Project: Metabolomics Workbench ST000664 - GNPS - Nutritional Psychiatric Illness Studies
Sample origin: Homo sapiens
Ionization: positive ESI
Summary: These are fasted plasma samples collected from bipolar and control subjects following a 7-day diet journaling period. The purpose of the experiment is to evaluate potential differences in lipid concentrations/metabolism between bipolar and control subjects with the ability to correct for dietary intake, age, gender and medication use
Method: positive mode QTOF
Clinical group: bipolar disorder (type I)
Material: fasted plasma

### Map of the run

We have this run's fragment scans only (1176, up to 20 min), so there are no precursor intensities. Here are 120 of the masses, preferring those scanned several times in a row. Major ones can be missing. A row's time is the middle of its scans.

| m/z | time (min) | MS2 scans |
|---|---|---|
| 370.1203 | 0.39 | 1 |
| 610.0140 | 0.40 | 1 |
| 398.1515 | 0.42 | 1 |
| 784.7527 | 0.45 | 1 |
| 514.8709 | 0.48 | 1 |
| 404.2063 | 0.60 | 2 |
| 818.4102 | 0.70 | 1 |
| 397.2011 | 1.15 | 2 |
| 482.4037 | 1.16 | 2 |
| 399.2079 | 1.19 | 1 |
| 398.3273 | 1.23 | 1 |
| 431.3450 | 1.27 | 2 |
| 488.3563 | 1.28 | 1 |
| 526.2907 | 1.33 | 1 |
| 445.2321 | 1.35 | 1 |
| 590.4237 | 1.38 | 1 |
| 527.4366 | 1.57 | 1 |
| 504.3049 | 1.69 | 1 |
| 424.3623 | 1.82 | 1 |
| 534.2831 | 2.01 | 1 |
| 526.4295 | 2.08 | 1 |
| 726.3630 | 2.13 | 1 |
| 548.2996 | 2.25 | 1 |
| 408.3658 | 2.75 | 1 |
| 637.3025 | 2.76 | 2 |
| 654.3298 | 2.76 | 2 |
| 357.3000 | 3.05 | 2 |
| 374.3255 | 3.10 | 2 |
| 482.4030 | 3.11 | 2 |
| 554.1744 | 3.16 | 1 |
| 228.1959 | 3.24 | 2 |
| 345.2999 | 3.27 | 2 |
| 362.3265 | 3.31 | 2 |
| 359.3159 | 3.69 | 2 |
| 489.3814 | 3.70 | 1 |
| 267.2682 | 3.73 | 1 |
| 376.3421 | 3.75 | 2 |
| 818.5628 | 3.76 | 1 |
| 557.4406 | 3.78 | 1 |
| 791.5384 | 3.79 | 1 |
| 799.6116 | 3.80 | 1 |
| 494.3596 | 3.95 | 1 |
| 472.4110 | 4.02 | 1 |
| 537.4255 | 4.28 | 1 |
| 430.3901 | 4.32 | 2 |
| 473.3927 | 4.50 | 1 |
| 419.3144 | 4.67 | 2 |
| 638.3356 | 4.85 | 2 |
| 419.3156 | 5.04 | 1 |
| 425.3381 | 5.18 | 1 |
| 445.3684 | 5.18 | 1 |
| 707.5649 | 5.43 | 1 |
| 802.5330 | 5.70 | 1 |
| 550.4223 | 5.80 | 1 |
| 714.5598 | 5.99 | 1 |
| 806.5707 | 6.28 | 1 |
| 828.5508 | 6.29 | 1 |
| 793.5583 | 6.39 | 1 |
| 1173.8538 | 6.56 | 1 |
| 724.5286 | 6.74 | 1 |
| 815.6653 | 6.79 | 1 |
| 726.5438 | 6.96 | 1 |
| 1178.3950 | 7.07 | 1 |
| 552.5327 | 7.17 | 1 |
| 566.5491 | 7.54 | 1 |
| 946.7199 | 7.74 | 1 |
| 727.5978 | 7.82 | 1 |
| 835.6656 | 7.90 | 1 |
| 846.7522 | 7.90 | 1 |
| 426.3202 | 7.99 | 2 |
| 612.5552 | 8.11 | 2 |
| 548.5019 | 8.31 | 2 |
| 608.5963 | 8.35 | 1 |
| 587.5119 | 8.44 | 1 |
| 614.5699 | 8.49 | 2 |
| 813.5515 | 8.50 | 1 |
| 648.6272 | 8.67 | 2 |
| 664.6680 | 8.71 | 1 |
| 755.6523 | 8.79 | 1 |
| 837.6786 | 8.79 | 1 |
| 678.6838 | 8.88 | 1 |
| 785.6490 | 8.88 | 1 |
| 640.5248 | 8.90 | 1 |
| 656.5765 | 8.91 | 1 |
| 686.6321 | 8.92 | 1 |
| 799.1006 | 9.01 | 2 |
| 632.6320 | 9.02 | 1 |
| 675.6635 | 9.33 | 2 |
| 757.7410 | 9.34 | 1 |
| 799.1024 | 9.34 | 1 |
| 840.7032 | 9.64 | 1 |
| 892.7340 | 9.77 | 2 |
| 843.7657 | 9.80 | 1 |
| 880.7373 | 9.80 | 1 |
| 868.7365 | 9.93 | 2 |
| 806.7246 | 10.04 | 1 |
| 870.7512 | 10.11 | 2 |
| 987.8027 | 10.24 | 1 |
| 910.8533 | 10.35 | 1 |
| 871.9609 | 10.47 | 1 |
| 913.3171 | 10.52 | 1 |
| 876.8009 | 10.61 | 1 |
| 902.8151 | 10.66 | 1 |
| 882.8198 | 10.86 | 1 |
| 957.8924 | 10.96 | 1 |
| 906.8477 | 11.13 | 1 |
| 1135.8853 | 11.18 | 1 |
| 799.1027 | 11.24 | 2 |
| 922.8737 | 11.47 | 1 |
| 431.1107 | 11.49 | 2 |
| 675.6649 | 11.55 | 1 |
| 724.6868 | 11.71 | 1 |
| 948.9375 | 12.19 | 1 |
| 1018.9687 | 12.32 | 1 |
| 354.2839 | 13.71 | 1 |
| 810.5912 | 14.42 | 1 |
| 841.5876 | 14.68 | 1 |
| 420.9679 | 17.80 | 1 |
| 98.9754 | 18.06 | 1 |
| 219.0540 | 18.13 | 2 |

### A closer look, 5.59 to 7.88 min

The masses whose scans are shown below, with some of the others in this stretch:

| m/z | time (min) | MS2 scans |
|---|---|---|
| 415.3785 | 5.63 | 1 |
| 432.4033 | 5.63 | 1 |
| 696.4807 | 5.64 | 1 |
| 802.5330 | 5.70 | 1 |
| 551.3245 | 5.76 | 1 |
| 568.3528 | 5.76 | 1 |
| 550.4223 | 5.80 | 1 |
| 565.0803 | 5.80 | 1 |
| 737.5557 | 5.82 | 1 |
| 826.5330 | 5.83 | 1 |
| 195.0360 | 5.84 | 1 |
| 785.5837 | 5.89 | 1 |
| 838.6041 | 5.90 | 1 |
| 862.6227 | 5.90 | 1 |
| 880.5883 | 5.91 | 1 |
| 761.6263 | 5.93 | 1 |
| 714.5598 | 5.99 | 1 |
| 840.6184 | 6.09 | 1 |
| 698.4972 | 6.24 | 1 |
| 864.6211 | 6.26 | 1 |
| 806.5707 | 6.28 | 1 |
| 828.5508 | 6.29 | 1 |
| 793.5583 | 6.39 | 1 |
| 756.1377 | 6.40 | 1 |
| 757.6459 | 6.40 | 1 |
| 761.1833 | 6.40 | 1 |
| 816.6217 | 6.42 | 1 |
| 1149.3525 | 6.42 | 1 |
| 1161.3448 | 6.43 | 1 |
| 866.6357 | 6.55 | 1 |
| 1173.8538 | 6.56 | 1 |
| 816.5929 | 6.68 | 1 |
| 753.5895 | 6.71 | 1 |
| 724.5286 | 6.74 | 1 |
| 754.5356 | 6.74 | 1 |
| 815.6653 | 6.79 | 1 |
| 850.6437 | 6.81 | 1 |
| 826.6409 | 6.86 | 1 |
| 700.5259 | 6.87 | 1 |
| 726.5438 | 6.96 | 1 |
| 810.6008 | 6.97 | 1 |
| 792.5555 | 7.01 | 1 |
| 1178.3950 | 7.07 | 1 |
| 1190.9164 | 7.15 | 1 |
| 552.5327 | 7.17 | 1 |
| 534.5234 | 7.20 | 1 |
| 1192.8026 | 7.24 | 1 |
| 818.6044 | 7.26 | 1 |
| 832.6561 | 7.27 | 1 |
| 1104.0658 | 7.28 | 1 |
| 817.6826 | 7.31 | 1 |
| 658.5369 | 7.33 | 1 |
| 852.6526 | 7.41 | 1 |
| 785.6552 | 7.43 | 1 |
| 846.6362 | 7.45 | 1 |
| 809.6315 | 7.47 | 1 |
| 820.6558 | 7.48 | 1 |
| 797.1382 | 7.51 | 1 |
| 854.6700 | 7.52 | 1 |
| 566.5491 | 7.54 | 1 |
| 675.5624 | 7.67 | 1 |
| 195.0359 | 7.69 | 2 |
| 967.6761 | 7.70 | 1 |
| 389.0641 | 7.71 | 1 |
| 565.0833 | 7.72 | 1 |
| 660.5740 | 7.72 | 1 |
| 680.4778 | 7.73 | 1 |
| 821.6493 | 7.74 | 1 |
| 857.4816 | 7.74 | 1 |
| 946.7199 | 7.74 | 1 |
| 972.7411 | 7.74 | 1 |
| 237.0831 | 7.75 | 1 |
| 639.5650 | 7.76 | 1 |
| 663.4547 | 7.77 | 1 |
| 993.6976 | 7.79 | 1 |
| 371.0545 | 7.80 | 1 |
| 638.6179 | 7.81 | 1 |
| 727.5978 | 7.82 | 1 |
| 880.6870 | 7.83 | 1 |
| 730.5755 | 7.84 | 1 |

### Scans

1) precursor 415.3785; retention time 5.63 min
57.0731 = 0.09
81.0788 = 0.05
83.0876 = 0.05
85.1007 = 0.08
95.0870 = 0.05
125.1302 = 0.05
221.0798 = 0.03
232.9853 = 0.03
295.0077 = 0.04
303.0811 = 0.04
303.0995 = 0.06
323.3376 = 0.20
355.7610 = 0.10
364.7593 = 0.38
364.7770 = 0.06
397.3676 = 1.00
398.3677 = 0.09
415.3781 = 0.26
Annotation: Tentatively the lipid MG 22:0 (C25H50O4, [M+H]+). A better scan would help confirm this.
Peaks:
  415.3781 C25H51O4+ precursor
  397.3676 C25H49O3+ (H2O lost)
  85.1007 C6H13+

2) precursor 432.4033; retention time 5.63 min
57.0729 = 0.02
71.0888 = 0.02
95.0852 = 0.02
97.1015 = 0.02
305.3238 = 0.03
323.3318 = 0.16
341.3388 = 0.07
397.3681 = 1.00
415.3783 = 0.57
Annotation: Elutes with scan 1, and together they fit one molecule, C25H50O4, as [M+H]+ there and [M+NH4]+ here. Tentatively the lipid MG 22:0 (C25H50O4, [M+NH4]+).
Peaks:
  415.3783 C25H51O4+ (NH3 lost)
  397.3681 C25H49O3+ (H2O + NH3 lost)
  323.3318 C22H43O+

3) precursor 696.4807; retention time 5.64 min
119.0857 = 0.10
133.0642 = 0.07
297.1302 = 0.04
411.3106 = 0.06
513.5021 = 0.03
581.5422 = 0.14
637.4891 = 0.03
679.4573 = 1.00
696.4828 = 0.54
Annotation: Neutral losses: NH3 to 679.4573. Small ions: 119.0857 C9H11+. No confident formula. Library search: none.

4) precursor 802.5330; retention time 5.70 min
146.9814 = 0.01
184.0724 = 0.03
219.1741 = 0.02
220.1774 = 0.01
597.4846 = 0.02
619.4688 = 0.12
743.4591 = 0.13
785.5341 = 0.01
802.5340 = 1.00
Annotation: Likely the lipid PC 36:5 (C44H78NO8P, [M+Na]+).
Peaks:
  802.5340 C44H78NNaO8P+ precursor
  743.4591 C41H69NaO8P+ (C3H9N lost)
  219.1741 C15H23O+
  146.9814 C2H5NaO4P+

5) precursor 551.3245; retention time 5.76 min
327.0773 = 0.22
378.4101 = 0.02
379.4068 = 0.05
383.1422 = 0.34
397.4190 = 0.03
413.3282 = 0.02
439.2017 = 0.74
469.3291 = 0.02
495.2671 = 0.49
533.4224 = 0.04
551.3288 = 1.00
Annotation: Tentatively bis(2,4-ditert-butylphenyl) phenyl phosphate, CC(C)(C)c1ccc(OP(=O)(Oc2ccccc2)Oc2ccc(C(C)(C)C)cc2C(C)(C)C)c(C(C)(C)C)c1 (C34H47O4P, [M+H]+). Likely class: Organic phosphoric acids and derivatives.
Peaks:
  551.3288 C34H48O4P+ precursor
  495.2671 C30H40O4P+ (C4H8 lost)
  439.2017 C26H32O4P+
  383.1422 C22H24O4P+
  327.0773 C18H16O4P+
Chance of each structure for C34H47O4P [M+H]+:
  0.55 bis(2,4-ditert-butylphenyl) phenyl phosphate, CC(C)(C)c1ccc(OP(=O)(Oc2ccccc2)Oc2ccc(C(C)(C)C)cc2C(C)(C)C)c(C(C)(C)C)c1
  0.45 none of these

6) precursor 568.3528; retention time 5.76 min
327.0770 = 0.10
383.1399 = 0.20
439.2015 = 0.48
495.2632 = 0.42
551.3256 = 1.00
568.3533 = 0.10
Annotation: Comes out with scan 5, and the two masses fit one molecule, C34H47O4P, as [M+H]+ there and [M+NH4]+ here. So this ion is probably C34H51NO4P+.
Peaks:
  568.3533 C34H51NO4P+ precursor
  551.3256 C34H48O4P+ (NH3 lost)
  495.2632 C30H40O4P+ (C4H11N lost)
  439.2015 C26H32O4P+
  383.1399 C22H24O4P+
  327.0770 C18H16O4P+
Chance of each structure for C34H47O4P [M+NH4]+:
  0.22 bis(2,4-ditert-butylphenyl) phenyl phosphate, CC(C)(C)c1ccc(OP(=O)(Oc2ccccc2)Oc2ccc(C(C)(C)C)cc2C(C)(C)C)c(C(C)(C)C)c1
  0.12 CC(C)(C)c1ccc(OP(=O)(Oc2ccc(C(C)(C)C)cc2)Oc2ccc(C(C)(C)C)cc2C(C)(C)C)cc1 (in silico)
  0.66 none of these

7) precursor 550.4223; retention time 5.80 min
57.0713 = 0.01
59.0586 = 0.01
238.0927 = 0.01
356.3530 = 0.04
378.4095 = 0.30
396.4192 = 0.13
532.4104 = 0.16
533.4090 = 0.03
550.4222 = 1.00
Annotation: Ion C29H61NO6P+, likely [M+H]+ of C29H60NO6P; structure open.
Peaks:
  550.4222 C29H61NO6P+ precursor
  532.4104 C29H59NO5P+ (H2O lost)
  396.4192 C26H54NO+
  378.4095 C26H52N+
  356.3530 C22H46NO2+

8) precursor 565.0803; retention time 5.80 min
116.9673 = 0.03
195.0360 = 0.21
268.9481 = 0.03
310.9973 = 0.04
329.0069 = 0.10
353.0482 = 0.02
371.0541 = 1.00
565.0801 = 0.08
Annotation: Ranked ion formulas (unconfirmed): C27H22N2O8PS+ 0.08. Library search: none.

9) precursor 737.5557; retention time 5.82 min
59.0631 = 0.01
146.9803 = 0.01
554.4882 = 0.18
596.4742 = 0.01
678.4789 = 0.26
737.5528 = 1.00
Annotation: Ion C40H79N2NaO6P+, likely [M+Na]+ of C40H79N2O6P; structure open.
Peaks:
  737.5528 C40H79N2NaO6P+ precursor
  678.4789 C37H70NNaO6P+ (C3H9N lost)

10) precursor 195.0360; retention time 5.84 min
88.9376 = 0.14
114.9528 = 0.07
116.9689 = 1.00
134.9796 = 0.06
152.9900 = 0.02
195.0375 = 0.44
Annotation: Likely inorganic or metal-containing ion.

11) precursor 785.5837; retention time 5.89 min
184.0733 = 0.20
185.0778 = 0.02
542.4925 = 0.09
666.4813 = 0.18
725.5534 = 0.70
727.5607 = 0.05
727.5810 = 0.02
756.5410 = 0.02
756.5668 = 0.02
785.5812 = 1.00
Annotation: Ion formula probably C43H82N2O8P+.
Peaks:
  785.5812 C43H82N2O8P+ precursor
  725.5534 C42H78O7P+ (CH4N2O lost)
  542.4925 C36H64NO2+
  184.0733 C5H15NO4P+

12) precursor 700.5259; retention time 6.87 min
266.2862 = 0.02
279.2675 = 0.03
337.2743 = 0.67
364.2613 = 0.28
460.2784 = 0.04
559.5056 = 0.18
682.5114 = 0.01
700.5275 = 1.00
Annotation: Tentatively the lipid PE O-34:3 (C39H74NO7P, [M+H]+).
Peaks:
  700.5275 C39H75NO7P+ precursor
  559.5056 C37H67O3+
  337.2743 C21H37O3+

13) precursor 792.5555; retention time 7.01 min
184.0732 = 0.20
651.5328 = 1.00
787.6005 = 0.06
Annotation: Ion formula probably C45H79NO8P+.

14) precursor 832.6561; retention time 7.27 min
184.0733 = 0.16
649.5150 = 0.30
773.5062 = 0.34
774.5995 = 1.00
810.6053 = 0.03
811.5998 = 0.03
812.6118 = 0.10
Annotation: Ion formula probably C50H91NO6P+. This ion alone may not settle the call.

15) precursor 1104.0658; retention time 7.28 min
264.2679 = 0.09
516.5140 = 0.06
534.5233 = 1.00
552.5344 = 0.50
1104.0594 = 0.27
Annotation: Ion formula probably C70H139N2O6+. Much of the strong signal is not assigned to this ion.

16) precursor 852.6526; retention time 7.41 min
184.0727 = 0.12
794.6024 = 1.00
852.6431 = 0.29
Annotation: Ion C49H91NO8P+, likely [M+H]+ of C49H90NO8P; structure open. A better scan would help confirm this.
Peaks:
  852.6431 C49H91NO8P+ precursor
  794.6024 C46H85NO7P+ (C3H6O lost)
  184.0727 C5H15NO4P+

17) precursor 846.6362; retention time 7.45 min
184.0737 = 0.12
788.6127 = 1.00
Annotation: Ion C50H89NO7P+, likely [M+H]+ of C50H88NO7P; structure open.
Peaks:
  788.6127 C48H85O6P+•
  184.0737 C5H15NO4P+

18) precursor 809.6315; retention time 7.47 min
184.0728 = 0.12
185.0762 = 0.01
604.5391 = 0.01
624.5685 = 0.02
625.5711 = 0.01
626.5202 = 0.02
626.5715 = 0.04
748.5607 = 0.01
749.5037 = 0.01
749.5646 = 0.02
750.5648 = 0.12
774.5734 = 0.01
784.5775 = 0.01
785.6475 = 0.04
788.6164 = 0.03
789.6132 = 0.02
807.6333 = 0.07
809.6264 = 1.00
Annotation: Ion formula probably C45H89N2NaO6P+. The selected precursor is its M+2 isotope peak.

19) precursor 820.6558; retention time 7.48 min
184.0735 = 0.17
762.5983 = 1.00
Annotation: Ion formula probably C49H91NO6P+. This ion alone may not settle the call.
Peaks:
  762.5983 C46H83O6P+•
  184.0735 C5H15NO4P+

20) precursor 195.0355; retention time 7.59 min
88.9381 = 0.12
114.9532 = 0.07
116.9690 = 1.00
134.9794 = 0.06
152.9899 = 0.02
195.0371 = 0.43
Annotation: Likely inorganic or metal-containing ion.

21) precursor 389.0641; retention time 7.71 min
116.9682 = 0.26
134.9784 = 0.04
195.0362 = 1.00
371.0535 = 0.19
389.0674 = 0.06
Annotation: The ion at 195.0362 would be the monomer if this is a proton-bound dimer. Neutral losses: H2O to 371.0535. No confident formula. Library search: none.

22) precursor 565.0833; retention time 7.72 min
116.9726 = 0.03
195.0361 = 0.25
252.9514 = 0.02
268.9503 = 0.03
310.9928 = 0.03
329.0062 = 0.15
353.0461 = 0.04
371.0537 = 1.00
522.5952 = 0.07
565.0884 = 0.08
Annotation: Ranked ion formulas (unconfirmed): C16H27N2O16P2+ 0.13. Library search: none.

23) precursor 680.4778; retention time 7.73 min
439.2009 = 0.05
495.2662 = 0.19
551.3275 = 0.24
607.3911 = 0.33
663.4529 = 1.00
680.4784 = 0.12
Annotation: Likely Tris(2,4-di-tert-butylphenyl)phosphate, CC(C)(C)c1ccc(OP(=O)(Oc2ccc(C(C)(C)C)cc2C(C)(C)C)Oc2ccc(C(C)(C)C)cc2C(C)(C)C)c(C(C)(C)C)c1 or a close isomer (C42H63O4P, [M+NH4]+). Likely class: Organic phosphoric acids and derivatives.
Peaks:
  680.4784 C42H67NO4P+ precursor
  663.4529 C42H64O4P+ (NH3 lost)
  607.3911 C38H56O4P+ (C4H11N lost)
  551.3275 C34H48O4P+
  495.2662 C30H40O4P+
  439.2009 C26H32O4P+
Chance of each structure for C42H63O4P [M+NH4]+:
  0.41 Tris(2,4-di-tert-butylphenyl)phosphate, CC(C)(C)c1ccc(OP(=O)(Oc2ccc(C(C)(C)C)cc2C(C)(C)C)Oc2ccc(C(C)(C)C)cc2C(C)(C)C)c(C(C)(C)C)c1
  0.04 tris(3,5-ditert-butylphenyl) phosphate, CC(C)(C)c1cc(OP(=O)(Oc2cc(C(C)(C)C)cc(C(C)(C)C)c2)Oc2cc(C(C)(C)C)cc(C(C)(C)C)c2)cc(C(C)(C)C)c1
  0.55 none of these

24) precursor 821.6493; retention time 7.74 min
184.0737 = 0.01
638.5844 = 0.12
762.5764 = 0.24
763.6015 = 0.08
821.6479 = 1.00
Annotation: Likely the lipid SM 41:2;O2 (C46H91N2O6P, [M+Na]+).
Peaks:
  821.6479 C46H91N2NaO6P+ precursor
  763.6015 C44H85NaO6P+ (C2H6N2 lost)
  762.5764 C43H82NNaO6P+ (C3H9N lost)

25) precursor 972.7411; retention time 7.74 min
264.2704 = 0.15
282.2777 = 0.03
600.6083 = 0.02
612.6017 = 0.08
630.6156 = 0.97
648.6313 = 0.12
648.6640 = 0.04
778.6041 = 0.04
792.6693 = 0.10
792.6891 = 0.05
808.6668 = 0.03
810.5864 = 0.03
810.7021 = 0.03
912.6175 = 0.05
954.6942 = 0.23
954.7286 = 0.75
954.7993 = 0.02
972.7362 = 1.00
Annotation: Tentatively the lipid Hex2Cer 42:2;O2 (C54H101NO13, [M+H]+).
Peaks:
  972.7362 C54H102NO13+ precursor
  954.7286 C54H100NO12+ (H2O lost)
  954.6942 C54H98O13+•
  792.6693 C48H90NO7+
  778.6041 C42H84NO11+
  648.6313 C42H82NO3+
  630.6156 C42H80NO2+
  264.2704 C18H34N+

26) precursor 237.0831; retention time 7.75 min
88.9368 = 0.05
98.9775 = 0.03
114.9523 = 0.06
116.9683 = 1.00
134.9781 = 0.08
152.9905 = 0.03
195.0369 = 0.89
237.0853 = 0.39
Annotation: Likely inorganic or metal-containing ion.

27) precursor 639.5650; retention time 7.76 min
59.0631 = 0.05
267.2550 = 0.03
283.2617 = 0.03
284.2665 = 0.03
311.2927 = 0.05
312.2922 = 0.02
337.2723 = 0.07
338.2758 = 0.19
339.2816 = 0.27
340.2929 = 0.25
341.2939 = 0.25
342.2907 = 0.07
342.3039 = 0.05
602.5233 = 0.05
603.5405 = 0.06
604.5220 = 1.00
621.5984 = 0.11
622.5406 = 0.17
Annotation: Composition C38H75N2O5+; not identified further. This ion alone may not settle the call.

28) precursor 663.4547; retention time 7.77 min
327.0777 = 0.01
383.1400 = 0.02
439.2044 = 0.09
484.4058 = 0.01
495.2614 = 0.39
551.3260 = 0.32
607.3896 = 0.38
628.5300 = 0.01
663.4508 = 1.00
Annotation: Comes out with scan 23, and together they fit one molecule, C42H63O4P, as [M+NH4]+ there and [M+H]+ here. Level 2: Tris(2,4-di-tert-butylphenyl)phosphate | C42H63O4P | [M+H]+ | CC(C)(C)c1ccc(OP(=O)(Oc2ccc(C(C)(C)C)cc2C(C)(C)C)Oc2ccc(C(C)(C)C)cc2C(C)(C)C)c(C(C)(C)C)c1 Stereochemistry is not determined. (Organic acids and derivatives / Organic phosphoric acids and derivatives).
Peaks:
  663.4508 C42H64O4P+ precursor
  607.3896 C38H56O4P+ (C4H8 lost)
  551.3260 C34H48O4P+
  439.2044 C26H32O4P+
  383.1400 C22H24O4P+

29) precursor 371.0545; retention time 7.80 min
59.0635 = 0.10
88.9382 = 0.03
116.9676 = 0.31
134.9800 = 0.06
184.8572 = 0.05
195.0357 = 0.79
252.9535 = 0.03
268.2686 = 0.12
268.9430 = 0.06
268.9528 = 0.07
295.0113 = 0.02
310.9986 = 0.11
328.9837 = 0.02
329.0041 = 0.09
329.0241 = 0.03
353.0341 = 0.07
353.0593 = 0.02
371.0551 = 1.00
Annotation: Likely metal adduct ion. A better scan would help confirm this.

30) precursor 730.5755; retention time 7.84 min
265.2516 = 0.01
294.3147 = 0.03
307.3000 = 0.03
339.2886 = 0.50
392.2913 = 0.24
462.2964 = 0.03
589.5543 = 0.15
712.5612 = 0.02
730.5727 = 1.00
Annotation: Tentatively the lipid PE O-36:2 (C41H80NO7P, [M+H]+).
Peaks:
  730.5727 C41H81NO7P+ precursor
  589.5543 C39H73O3+
  462.2964 C23H45NO6P+
  392.2913 C20H43NO4P+
  339.2886 C21H39O3+
  307.3000 C21H39O+
  294.3147 C20H40N+

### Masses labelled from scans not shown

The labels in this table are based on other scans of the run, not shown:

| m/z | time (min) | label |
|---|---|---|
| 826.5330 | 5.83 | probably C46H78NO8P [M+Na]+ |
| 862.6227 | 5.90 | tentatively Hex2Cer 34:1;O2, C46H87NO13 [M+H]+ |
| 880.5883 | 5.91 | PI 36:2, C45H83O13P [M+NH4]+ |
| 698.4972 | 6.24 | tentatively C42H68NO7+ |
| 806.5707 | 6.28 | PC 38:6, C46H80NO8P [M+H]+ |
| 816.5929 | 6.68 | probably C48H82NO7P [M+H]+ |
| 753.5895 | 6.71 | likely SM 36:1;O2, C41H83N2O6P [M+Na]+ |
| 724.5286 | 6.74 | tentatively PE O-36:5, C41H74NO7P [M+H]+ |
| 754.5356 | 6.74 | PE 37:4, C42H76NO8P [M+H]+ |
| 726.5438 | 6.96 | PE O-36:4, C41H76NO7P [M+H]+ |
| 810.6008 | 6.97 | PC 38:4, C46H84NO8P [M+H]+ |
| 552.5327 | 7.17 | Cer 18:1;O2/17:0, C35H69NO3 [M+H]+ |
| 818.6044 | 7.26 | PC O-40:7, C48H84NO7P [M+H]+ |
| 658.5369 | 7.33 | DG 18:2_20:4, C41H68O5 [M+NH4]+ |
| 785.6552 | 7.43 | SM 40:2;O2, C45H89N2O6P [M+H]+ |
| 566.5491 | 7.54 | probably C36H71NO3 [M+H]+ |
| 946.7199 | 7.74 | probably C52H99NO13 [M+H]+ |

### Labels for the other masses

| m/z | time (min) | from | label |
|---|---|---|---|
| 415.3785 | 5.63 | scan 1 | tentatively MG 22:0, C25H50O4 [M+H]+ |
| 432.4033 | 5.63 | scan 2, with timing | probably [M+NH4]+ of the molecule that gives 415.3785 (tentatively MG 22:0) |
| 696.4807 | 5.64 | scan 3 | not assigned |
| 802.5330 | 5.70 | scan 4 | likely PC 36:5, C44H78NO8P [M+Na]+ |
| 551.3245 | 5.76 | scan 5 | tentatively bis(2,4-ditert-butylphenyl) phenyl phosphate, C34H47O4P [M+H]+, usually a lab contaminant |
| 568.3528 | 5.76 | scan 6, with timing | probably [M+NH4]+ of the molecule that gives 551.3245 (tentatively bis(2,4-ditert-butylphenyl) phenyl phosphate), usually a lab contaminant |
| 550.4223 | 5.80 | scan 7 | probably C29H60NO6P [M+H]+ |
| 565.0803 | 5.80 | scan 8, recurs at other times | not assigned (perhaps background, or a peak's tail) |
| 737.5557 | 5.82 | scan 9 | probably C40H79N2O6P [M+Na]+ |
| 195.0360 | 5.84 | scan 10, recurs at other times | probably an inorganic or metal-containing ion (perhaps background, or a peak's tail) |
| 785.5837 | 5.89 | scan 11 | tentatively C43H82N2O8P+ |
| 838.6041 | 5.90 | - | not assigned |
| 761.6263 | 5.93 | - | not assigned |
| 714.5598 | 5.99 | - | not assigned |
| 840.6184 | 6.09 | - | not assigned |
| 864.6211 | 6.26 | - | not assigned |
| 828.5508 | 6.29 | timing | probably [M+Na]+ of the molecule that gives 806.5707 (PC 38:6) |
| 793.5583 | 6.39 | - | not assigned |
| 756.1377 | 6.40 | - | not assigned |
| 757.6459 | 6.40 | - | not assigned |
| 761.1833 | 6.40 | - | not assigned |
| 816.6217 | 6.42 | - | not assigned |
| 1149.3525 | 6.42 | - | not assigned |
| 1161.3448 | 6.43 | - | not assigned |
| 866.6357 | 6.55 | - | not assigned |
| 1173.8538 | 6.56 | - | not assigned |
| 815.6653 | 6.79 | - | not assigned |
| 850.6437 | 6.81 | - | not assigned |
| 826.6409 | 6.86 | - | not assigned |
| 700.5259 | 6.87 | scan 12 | tentatively PE O-34:3, C39H74NO7P [M+H]+ |
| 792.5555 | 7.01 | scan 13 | tentatively C45H79NO8P+ |
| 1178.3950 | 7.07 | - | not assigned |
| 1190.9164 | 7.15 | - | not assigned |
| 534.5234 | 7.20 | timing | probably [M+H-H2O]+ of the molecule that gives 552.5327 (Cer 18:1;O2/17:0) |
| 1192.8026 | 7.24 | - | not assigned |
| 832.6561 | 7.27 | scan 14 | tentatively C50H91NO6P+ |
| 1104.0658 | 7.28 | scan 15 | tentatively C70H139N2O6+ (the spectrum may be mixed) |
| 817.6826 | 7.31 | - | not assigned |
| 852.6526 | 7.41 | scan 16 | probably C49H90NO8P [M+H]+ |
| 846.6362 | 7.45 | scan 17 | probably C50H88NO7P [M+H]+ |
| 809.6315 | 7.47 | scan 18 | perhaps an isotope peak of C45H89N2NaO6P+ |
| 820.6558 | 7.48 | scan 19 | tentatively C49H91NO6P+ |
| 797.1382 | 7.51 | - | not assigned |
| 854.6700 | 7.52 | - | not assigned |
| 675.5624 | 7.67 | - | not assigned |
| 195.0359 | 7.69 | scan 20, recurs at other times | probably an inorganic or metal-containing ion (perhaps background, or a peak's tail) |
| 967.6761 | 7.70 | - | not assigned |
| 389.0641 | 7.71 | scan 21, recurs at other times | not assigned (perhaps background, or a peak's tail) |
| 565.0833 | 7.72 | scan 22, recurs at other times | not assigned (perhaps background, or a peak's tail) |
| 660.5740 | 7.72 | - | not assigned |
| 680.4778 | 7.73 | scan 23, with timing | probably [M+NH4]+ of the molecule that gives 663.4547 (putatively Tris(2,4-di-tert-butylphenyl)phosphate), usually a lab contaminant |
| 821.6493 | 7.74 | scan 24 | likely SM 41:2;O2, C46H91N2O6P [M+Na]+ |
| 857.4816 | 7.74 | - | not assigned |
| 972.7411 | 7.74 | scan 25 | tentatively Hex2Cer 42:2;O2, C54H101NO13 [M+H]+ |
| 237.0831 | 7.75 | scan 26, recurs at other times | probably an inorganic or metal-containing ion (perhaps background, or a peak's tail) |
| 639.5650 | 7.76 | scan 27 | probably C38H75N2O5+ |
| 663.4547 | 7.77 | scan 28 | putatively Tris(2,4-di-tert-butylphenyl)phosphate, C42H63O4P [M+H]+, usually a lab contaminant |
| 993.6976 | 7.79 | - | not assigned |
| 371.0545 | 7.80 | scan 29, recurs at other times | probably a metal adduct ion (perhaps background, or a peak's tail) |
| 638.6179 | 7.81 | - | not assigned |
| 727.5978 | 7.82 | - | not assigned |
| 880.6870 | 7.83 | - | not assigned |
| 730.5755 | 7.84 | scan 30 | tentatively PE O-36:2, C41H80NO7P [M+H]+ |

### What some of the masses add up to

- At 5.63 min, 2 masses probably come from one molecule, tentatively MG 22:0 (C25H50O4): 415.3785 [M+H]+ and 432.4033 [M+NH4]+.
- At 5.76 min, 2 masses probably come from one molecule, tentatively bis(2,4-ditert-butylphenyl) phenyl phosphate (C34H47O4P), usually a lab contaminant: 551.3245 [M+H]+ and 568.3528 [M+NH4]+.
- At 6.28 min, 2 masses probably come from one molecule, PC 38:6 (C46H80NO8P): 806.5707 [M+H]+ and 828.5508 [M+Na]+.
- At 7.17 min, 2 masses probably come from one molecule, Cer 18:1;O2/17:0 (C35H69NO3): 552.5327 [M+H]+ and 534.5234 [M+H-H2O]+.
- At 7.77 min, 2 masses probably come from one molecule, putatively Tris(2,4-di-tert-butylphenyl)phosphate (C42H63O4P), usually a lab contaminant: 663.4547 [M+H]+ and 680.4778 [M+NH4]+.